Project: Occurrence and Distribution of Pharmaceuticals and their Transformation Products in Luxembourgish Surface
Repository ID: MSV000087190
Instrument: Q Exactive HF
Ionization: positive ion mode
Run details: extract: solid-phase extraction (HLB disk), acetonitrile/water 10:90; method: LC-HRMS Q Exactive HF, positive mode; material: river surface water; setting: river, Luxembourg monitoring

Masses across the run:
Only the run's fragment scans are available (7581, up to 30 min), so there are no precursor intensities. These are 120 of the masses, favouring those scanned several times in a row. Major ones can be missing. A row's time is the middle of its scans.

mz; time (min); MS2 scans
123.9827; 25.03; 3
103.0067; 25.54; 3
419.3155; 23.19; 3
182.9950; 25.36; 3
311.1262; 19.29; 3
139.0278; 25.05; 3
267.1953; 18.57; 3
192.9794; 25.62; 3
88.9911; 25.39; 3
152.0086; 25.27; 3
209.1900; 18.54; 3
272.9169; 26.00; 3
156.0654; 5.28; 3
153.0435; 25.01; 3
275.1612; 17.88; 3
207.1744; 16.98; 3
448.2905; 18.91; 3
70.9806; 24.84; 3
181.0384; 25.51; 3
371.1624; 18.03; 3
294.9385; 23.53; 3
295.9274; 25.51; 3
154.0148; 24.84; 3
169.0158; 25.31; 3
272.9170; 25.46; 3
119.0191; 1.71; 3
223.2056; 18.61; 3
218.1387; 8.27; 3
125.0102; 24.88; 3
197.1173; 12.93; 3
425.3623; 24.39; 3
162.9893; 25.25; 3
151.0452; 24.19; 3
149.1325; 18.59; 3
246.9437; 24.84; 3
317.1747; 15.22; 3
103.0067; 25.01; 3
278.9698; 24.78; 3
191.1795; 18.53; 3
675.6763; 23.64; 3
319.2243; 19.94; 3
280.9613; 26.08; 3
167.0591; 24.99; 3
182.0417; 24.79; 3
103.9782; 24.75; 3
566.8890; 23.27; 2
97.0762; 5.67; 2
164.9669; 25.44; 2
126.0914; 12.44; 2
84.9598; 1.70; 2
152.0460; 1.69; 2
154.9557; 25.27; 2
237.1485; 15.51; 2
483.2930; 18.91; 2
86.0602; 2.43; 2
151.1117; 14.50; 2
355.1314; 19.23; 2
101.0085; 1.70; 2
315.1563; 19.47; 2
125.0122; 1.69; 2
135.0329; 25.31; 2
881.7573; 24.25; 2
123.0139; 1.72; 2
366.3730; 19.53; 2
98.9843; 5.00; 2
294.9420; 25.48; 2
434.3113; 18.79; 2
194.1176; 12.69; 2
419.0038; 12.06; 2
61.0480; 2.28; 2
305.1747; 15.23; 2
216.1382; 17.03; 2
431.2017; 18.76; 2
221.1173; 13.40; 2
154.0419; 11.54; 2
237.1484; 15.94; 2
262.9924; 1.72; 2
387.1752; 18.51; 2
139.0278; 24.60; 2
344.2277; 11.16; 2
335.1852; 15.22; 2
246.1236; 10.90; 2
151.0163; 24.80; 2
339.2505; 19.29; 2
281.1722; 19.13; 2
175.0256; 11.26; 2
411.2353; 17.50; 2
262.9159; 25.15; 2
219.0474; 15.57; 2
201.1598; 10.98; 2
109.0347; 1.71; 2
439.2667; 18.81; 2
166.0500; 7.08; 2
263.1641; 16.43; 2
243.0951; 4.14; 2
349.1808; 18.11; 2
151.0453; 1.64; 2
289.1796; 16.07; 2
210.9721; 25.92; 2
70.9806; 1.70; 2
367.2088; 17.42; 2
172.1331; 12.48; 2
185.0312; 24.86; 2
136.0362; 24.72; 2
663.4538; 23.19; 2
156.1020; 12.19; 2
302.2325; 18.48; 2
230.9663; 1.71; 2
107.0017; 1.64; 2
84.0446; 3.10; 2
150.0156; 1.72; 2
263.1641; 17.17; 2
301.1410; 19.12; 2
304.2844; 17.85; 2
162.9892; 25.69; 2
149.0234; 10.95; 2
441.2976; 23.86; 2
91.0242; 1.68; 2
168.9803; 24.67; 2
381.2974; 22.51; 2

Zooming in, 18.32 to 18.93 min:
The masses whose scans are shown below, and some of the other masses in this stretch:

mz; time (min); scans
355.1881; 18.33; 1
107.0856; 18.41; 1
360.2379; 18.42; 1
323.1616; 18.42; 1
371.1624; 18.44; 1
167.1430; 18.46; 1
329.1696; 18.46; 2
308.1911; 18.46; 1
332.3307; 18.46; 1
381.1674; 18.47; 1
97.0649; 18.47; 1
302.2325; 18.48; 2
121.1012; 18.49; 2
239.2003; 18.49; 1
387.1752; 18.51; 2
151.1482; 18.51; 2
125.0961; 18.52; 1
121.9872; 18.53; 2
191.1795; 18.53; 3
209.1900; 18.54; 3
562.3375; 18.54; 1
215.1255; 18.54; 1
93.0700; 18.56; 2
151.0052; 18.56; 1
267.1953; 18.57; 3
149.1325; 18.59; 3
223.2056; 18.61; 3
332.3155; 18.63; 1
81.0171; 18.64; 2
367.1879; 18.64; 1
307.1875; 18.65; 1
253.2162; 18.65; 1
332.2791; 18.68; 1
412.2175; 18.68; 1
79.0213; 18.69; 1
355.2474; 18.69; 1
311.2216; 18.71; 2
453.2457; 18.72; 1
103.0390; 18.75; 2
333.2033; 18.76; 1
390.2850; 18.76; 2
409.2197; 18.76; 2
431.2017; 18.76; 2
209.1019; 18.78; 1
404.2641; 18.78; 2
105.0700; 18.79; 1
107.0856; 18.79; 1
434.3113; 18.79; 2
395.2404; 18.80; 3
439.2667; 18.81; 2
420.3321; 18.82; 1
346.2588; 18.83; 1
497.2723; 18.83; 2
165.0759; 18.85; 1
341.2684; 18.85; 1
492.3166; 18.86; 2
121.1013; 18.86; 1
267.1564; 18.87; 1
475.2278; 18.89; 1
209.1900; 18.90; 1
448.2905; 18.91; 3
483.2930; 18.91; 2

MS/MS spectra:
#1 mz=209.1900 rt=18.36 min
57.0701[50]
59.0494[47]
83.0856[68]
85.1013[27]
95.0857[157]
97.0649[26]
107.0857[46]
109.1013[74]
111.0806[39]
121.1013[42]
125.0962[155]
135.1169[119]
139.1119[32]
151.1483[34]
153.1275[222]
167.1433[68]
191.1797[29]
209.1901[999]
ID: Composition C14H25O+; not identified further.
Assigned peaks:
209.1901 = C14H25O+ precursor
191.1797 = C14H23+
167.1433 = C11H19O+
153.1275 = C10H17O+
151.1483 = C11H19+
139.1119 = C9H15O+
135.1169 = C10H15+
125.0962 = C8H13O+
121.1013 = C9H13+
111.0806 = C7H11O+
109.1013 = C8H13+
107.0857 = C8H11+
97.0649 = C6H9O+
95.0857 = C7H11+
85.1013 = C6H13+
83.0856 = C6H11+
59.0494 = C3H7O+
57.0701 = C4H9+

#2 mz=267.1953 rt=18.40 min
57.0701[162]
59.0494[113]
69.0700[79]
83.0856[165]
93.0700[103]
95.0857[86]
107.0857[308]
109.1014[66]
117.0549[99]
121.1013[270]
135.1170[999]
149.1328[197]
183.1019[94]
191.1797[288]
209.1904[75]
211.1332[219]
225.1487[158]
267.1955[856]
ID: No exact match. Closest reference: 2,4,7,9-Tetramethyl-5-decyne-4,7-diol, CC(C)CC(C)(O)C#CC(C)(O)CC(C)C ([M+H-H2O]+ 209.1900), shifted by +58.0055 (+C2H2O2). Ion formula C16H27O3+. The link is tentative.
Assigned peaks:
267.1955 = C16H27O3+ precursor
225.1487 = C13H21O3+
211.1332 = C12H19O3+
209.1904 = C14H25O+
191.1797 = C14H23+
183.1019 = C10H15O3+
149.1328 = C11H17+
135.1170 = C10H15+
121.1013 = C9H13+
117.0549 = C5H9O3+
109.1014 = C8H13+
107.0857 = C8H11+
95.0857 = C7H11+
93.0700 = C7H9+
83.0856 = C6H11+
69.0700 = C5H9+
59.0494 = C3H7O+
57.0701 = C4H9+

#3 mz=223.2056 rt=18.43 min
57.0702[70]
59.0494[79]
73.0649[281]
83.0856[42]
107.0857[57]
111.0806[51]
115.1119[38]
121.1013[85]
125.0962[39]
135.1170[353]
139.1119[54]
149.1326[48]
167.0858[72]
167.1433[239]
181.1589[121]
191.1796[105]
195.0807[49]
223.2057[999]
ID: Likely formula C15H26O ([M+H]+, ion C15H27O+).
Assigned peaks:
223.2057 = C15H27O+ precursor
191.1796 = C14H23+
181.1589 = C12H21O+
167.1433 = C11H19O+
149.1326 = C11H17+
139.1119 = C9H15O+
135.1170 = C10H15+
125.0962 = C8H13O+
121.1013 = C9H13+
115.1119 = C7H15O+
111.0806 = C7H11O+
107.0857 = C8H11+
83.0856 = C6H11+
73.0649 = C4H9O+
59.0494 = C3H7O+
57.0702 = C4H9+

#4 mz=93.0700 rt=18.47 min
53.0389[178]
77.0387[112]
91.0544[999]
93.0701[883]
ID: Composition C7H9+; not identified further.

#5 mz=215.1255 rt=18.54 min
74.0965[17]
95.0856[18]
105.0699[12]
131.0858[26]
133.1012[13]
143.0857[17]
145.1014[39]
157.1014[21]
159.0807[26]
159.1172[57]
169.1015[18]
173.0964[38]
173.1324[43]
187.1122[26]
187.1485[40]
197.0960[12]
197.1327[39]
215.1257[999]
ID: Fragments with one fitting formula: 74.0965 C4H12N+. No formula scored well. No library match.

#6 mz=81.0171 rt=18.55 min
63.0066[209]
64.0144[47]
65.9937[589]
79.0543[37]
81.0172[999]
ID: Mass differences fit H2O to 63.0066. No formula scored well. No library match.

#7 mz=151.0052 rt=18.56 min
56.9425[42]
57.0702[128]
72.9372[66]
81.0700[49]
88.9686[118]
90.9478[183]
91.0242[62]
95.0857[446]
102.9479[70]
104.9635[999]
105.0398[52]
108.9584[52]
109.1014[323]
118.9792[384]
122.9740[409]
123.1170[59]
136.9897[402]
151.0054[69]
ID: Likely inorganic or metal-containing ion.

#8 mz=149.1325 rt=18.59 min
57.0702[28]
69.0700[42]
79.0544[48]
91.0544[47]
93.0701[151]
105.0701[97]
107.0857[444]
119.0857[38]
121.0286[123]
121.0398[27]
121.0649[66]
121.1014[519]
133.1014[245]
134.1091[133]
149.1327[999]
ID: Composition C11H17+; not identified further.
Assigned peaks:
149.1327 = C11H17+ precursor
134.1091 = C10H14+•
133.1014 = C10H13+
121.1014 = C9H13+
119.0857 = C9H11+
107.0857 = C8H11+
105.0701 = C8H9+
93.0701 = C7H9+
91.0544 = C7H7+
79.0544 = C6H7+
69.0700 = C5H9+
57.0702 = C4H9+

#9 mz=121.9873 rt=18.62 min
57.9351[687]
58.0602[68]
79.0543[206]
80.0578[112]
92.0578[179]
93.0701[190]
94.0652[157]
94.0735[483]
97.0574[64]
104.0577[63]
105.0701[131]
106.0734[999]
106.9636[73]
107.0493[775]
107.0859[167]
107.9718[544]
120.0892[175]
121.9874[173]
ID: Likely inorganic or metal-containing ion. This scan alone may not settle the call.

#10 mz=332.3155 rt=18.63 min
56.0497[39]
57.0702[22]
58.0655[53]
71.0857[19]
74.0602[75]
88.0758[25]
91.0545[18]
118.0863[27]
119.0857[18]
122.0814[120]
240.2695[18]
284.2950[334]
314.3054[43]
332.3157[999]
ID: Composition C19H42NO3+; not identified further.
Assigned peaks:
332.3157 = C19H42NO3+ precursor
314.3054 = C19H40NO2+
284.2950 = C18H38NO+
240.2695 = C16H34N+
122.0814 = C4H12NO3+
119.0857 = C9H11+
118.0863 = C5H12NO2+
91.0545 = C7H7+
88.0758 = C4H10NO+
74.0602 = C3H8NO+
71.0857 = C5H11+
58.0655 = C3H8N+
57.0702 = C4H9+
56.0497 = C3H6N+

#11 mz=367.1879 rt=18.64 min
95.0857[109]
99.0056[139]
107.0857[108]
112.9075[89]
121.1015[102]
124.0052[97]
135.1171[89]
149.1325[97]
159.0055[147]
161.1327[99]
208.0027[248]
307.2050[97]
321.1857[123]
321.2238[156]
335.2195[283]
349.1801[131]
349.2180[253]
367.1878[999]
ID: Likely formula C21H28O4 ([M+Na]+, ion C21H28NaO4+).

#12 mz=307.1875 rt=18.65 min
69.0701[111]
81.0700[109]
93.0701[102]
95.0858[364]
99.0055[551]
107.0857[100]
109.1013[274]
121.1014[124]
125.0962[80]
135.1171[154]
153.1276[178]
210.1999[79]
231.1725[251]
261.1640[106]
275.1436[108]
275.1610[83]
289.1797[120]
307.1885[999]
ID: Mass differences fit CH4O to 275.1610. Fragments with one fitting formula: 153.1276 C10H17O+, 135.1171 C10H15+, 125.0962 C8H13O+, 121.1014 C9H13+, 109.1013 C8H13+, 107.0857 C8H11+, 95.0858 C7H11+, 93.0701 C7H9+, 81.0700 C6H9+, 69.0701 C5H9+. No formula scored well. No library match.

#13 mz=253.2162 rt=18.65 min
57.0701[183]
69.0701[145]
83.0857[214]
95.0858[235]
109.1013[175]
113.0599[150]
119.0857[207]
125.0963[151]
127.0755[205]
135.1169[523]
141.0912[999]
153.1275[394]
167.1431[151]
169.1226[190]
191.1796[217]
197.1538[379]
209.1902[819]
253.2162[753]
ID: Composition C16H29O2+; not identified further.
Assigned peaks:
253.2162 = C16H29O2+ precursor
209.1902 = C14H25O+
197.1538 = C12H21O2+
191.1796 = C14H23+
169.1226 = C10H17O2+
167.1431 = C11H19O+
153.1275 = C10H17O+
141.0912 = C8H13O2+
135.1169 = C10H15+
127.0755 = C7H11O2+
125.0963 = C8H13O+
119.0857 = C9H11+
113.0599 = C6H9O2+
109.1013 = C8H13+
95.0858 = C7H11+
83.0857 = C6H11+
69.0701 = C5H9+
57.0701 = C4H9+

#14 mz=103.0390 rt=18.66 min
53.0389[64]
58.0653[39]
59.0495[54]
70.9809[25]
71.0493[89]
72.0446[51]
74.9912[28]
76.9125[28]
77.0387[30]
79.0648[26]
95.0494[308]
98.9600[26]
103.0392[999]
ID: Likely formula C4H6O3 ([M+H]+, ion C4H7O3+).

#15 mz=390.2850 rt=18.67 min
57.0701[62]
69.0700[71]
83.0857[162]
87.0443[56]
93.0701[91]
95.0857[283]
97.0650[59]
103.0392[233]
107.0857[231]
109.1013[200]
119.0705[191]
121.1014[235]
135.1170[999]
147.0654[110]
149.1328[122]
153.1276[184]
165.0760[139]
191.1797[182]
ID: Likely formula C20H36O6 ([M+NH4]+, ion C20H40NO6+).
Assigned peaks:
191.1797 = C14H23+
165.0760 = C6H13O5+
153.1276 = C10H17O+
149.1328 = C11H17+
147.0654 = C6H11O4+
135.1170 = C10H15+
121.1014 = C9H13+
119.0705 = C5H11O3+
109.1013 = C8H13+
107.0857 = C8H11+
103.0392 = C4H7O3+
97.0650 = C6H9O+
95.0857 = C7H11+
93.0701 = C7H9+
87.0443 = C4H7O2+
83.0857 = C6H11+
69.0700 = C5H9+
57.0701 = C4H9+

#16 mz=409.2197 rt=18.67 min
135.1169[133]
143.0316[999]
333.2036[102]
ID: Likely formula C20H34O7 ([M+Na]+, ion C20H34NaO7+).
Assigned peaks:
333.2036 = C18H30NaO4+
143.0316 = C4H8NaO4+
135.1169 = C10H15+

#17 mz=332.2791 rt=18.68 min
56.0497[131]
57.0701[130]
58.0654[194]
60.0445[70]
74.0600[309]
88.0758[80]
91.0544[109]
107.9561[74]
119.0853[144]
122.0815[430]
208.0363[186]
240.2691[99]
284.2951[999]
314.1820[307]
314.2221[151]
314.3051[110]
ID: Composition C18H38NO4+; not identified further. This scan alone may not settle the call.

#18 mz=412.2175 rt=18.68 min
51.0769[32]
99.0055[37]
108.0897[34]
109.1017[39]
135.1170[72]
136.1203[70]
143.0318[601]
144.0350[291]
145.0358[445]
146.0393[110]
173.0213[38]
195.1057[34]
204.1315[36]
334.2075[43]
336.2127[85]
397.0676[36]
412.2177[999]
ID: Fragments with one fitting formula: 135.1170 C10H15+, 109.1017 C8H13+. No formula scored well. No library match.

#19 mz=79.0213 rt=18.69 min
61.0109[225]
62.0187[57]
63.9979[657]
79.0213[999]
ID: Dimethyl sulfoxide, C[S+](C)[O-]; C2H6OS, [M+H]+. No standard was run.
Assigned peaks:
79.0213 = C2H7OS+ precursor
61.0109 = C2H5S+
Ranked candidates for C2H6OS [M+H]+:
Dimethyl sulfoxide, C[S+](C)[O-] (0.90)
other (0.10)

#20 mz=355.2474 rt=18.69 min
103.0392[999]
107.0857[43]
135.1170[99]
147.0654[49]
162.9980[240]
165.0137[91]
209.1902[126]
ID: Mass differences fit C6H10O4 to 209.1902. Fragments with one fitting formula: 135.1170 C10H15+, 103.0392 C4H7O3+. Tentative formulas, best first: C20H35O5+, score 0.41. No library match.

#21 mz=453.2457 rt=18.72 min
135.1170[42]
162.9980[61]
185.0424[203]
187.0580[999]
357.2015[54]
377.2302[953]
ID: Likely formula C22H38O8 ([M+Na]+, ion C22H38NaO8+). This ion alone may not settle the call.
Assigned peaks:
377.2302 = C20H34NaO5+
187.0580 = C6H12NaO5+
185.0424 = C6H10NaO5+
135.1170 = C10H15+

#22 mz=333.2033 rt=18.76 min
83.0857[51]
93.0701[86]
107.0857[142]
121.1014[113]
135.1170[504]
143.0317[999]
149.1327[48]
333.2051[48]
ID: Best ion formula, uncertain: C18H30NaO4+. This ion alone may not settle the call.
Assigned peaks:
333.2051 = C18H30NaO4+ precursor
149.1327 = C11H17+
143.0317 = C4H8NaO4+
135.1170 = C10H15+
121.1014 = C9H13+
107.0857 = C8H11+
93.0701 = C7H9+
83.0857 = C6H11+

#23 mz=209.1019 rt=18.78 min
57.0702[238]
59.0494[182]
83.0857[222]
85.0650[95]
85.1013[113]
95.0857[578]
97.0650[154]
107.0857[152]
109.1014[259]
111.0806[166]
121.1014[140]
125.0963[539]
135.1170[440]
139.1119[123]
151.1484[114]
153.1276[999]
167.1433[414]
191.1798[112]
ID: Best ion formula, uncertain: C8H17O6+. This spectrum alone may not be enough to confirm it.

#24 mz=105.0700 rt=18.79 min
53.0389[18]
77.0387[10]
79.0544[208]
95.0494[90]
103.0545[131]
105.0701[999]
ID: Composition C8H9+; not identified further.

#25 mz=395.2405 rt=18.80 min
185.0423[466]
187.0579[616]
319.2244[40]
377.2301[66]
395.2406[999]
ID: Best ion formula, uncertain: C20H36NaO6+.
Assigned peaks:
395.2406 = C20H36NaO6+ precursor
377.2301 = C20H34NaO5+
319.2244 = C18H32NaO3+
187.0579 = C6H12NaO5+
185.0423 = C6H10NaO5+

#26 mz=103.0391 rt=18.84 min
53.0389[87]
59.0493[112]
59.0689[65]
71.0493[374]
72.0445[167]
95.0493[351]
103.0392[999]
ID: Likely formula C4H6O3 ([M+H]+, ion C4H7O3+).

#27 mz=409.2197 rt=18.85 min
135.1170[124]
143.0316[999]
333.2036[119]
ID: Likely formula C20H34O7 ([M+Na]+, ion C20H34NaO7+).
Assigned peaks:
333.2036 = C18H30NaO4+
143.0316 = C4H8NaO4+
135.1170 = C10H15+

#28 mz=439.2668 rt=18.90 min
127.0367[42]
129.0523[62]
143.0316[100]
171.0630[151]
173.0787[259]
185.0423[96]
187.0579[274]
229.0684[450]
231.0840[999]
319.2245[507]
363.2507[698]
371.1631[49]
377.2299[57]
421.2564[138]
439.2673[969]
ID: Likely formula C22H40O7 ([M+Na]+, ion C22H40NaO7+).
Assigned peaks:
439.2673 = C22H40NaO7+ precursor
421.2564 = C22H38NaO6+
377.2299 = C20H34NaO5+
363.2507 = C20H36NaO4+
319.2245 = C18H32NaO3+
231.0840 = C8H16NaO6+
229.0684 = C8H14NaO6+
187.0579 = C6H12NaO5+
185.0423 = C6H10NaO5+
173.0787 = C6H14NaO4+
171.0630 = C6H12NaO4+
143.0316 = C4H8NaO4+
129.0523 = C4H10NaO3+
127.0367 = C4H8NaO3+

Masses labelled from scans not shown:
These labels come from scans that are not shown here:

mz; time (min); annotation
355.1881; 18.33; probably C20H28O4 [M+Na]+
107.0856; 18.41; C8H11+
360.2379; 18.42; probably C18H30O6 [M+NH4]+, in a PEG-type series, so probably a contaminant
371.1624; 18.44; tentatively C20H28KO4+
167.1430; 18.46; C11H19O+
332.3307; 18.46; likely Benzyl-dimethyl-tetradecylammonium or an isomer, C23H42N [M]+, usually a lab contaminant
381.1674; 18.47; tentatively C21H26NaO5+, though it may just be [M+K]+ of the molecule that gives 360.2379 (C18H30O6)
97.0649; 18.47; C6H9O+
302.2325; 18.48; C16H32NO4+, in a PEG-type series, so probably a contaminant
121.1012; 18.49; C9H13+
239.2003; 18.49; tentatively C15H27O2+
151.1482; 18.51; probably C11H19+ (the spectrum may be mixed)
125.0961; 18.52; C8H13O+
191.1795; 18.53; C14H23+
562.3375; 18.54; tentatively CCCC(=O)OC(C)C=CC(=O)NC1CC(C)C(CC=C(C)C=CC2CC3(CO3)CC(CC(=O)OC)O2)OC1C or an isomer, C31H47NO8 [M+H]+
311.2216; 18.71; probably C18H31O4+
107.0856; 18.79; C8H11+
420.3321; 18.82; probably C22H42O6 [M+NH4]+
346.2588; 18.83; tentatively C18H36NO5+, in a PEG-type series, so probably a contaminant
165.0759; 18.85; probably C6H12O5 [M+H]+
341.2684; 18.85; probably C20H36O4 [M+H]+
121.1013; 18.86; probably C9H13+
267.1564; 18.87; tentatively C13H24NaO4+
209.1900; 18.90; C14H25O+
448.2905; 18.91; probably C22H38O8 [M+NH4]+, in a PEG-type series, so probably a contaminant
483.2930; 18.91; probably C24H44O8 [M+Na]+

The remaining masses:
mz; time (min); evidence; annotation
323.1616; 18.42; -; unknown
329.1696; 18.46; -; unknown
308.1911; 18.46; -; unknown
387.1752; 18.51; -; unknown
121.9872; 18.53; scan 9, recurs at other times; probably an inorganic or metal-containing ion (perhaps background, or a peak's tail)
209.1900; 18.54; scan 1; C14H25O+
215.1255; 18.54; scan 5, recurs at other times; unknown (perhaps background, or a peak's tail)
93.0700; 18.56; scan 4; probably C7H9+
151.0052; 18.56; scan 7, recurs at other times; probably an inorganic or metal-containing ion (perhaps background, or a peak's tail)
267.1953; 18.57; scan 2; C16H27O3+
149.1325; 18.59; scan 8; C11H17+
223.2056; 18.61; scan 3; probably C15H26O [M+H]+
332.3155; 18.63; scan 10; C19H42NO3+
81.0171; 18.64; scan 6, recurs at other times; unknown (perhaps background, or a peak's tail)
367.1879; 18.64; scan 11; probably C21H28O4 [M+Na]+
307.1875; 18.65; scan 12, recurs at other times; unknown (perhaps background, or a peak's tail)
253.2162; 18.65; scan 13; C16H29O2+
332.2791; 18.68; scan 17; probably C18H38NO4+
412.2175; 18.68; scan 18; unknown
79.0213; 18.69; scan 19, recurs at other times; Dimethyl sulfoxide, C2H6OS [M+H]+, usually a lab contaminant (perhaps background, or a peak's tail)
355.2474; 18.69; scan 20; unknown
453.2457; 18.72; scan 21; probably C22H38O8 [M+Na]+, in a PEG-type series, so probably a contaminant
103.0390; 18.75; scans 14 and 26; probably C4H6O3 [M+H]+
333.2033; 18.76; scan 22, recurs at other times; tentatively C18H30NaO4+ (perhaps background, or a peak's tail)
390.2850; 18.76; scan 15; probably C20H36O6 [M+NH4]+, in a PEG-type series, so probably a contaminant
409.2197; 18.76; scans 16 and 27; probably C20H34O7 [M+Na]+, in a PEG-type series, so probably a contaminant
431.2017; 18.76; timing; probably [M+2Na-H]+ of the molecule that gives 409.2197 (C20H34O7), in a PEG-type series, so probably a contaminant
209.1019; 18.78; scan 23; tentatively C8H17O6+
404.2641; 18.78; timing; probably [M+NH4]+ of the molecule that gives 409.2197 (C20H34O7), in a PEG-type series, so probably a contaminant
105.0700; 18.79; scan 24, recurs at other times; probably C8H9+ (perhaps background, or a peak's tail)
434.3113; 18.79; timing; probably [M+NH4]+ of the molecule that gives 439.2667 (C22H40O7)
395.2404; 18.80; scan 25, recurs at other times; tentatively C20H36NaO6+ (perhaps background, or a peak's tail)
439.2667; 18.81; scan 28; probably C22H40O7 [M+Na]+
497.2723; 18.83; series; probably an ethoxylated polymer, in a series with steps of C2H4O
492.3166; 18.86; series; probably an ethoxylated polymer, in a series with steps of C2H4O
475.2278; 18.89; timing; probably [M+2Na-H]+ of the molecule that gives 448.2905 (C22H38O8), in a PEG-type series, so probably a contaminant

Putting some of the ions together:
- At 18.76 min, 3 masses probably come from one molecule, C20H34O7, in a PEG-type series, so probably a contaminant: 409.2197 [M+Na]+, 404.2641 [M+NH4]+ and 431.2017 [M+2Na-H]+.
- At 18.81 min, 2 masses probably come from one molecule, C22H40O7: 439.2667 [M+Na]+ and 434.3113 [M+NH4]+.
- At 18.91 min, 2 masses probably come from one molecule, C22H38O8, in a PEG-type series, so probably a contaminant: 448.2905 [M+NH4]+ and 475.2278 [M+2Na-H]+.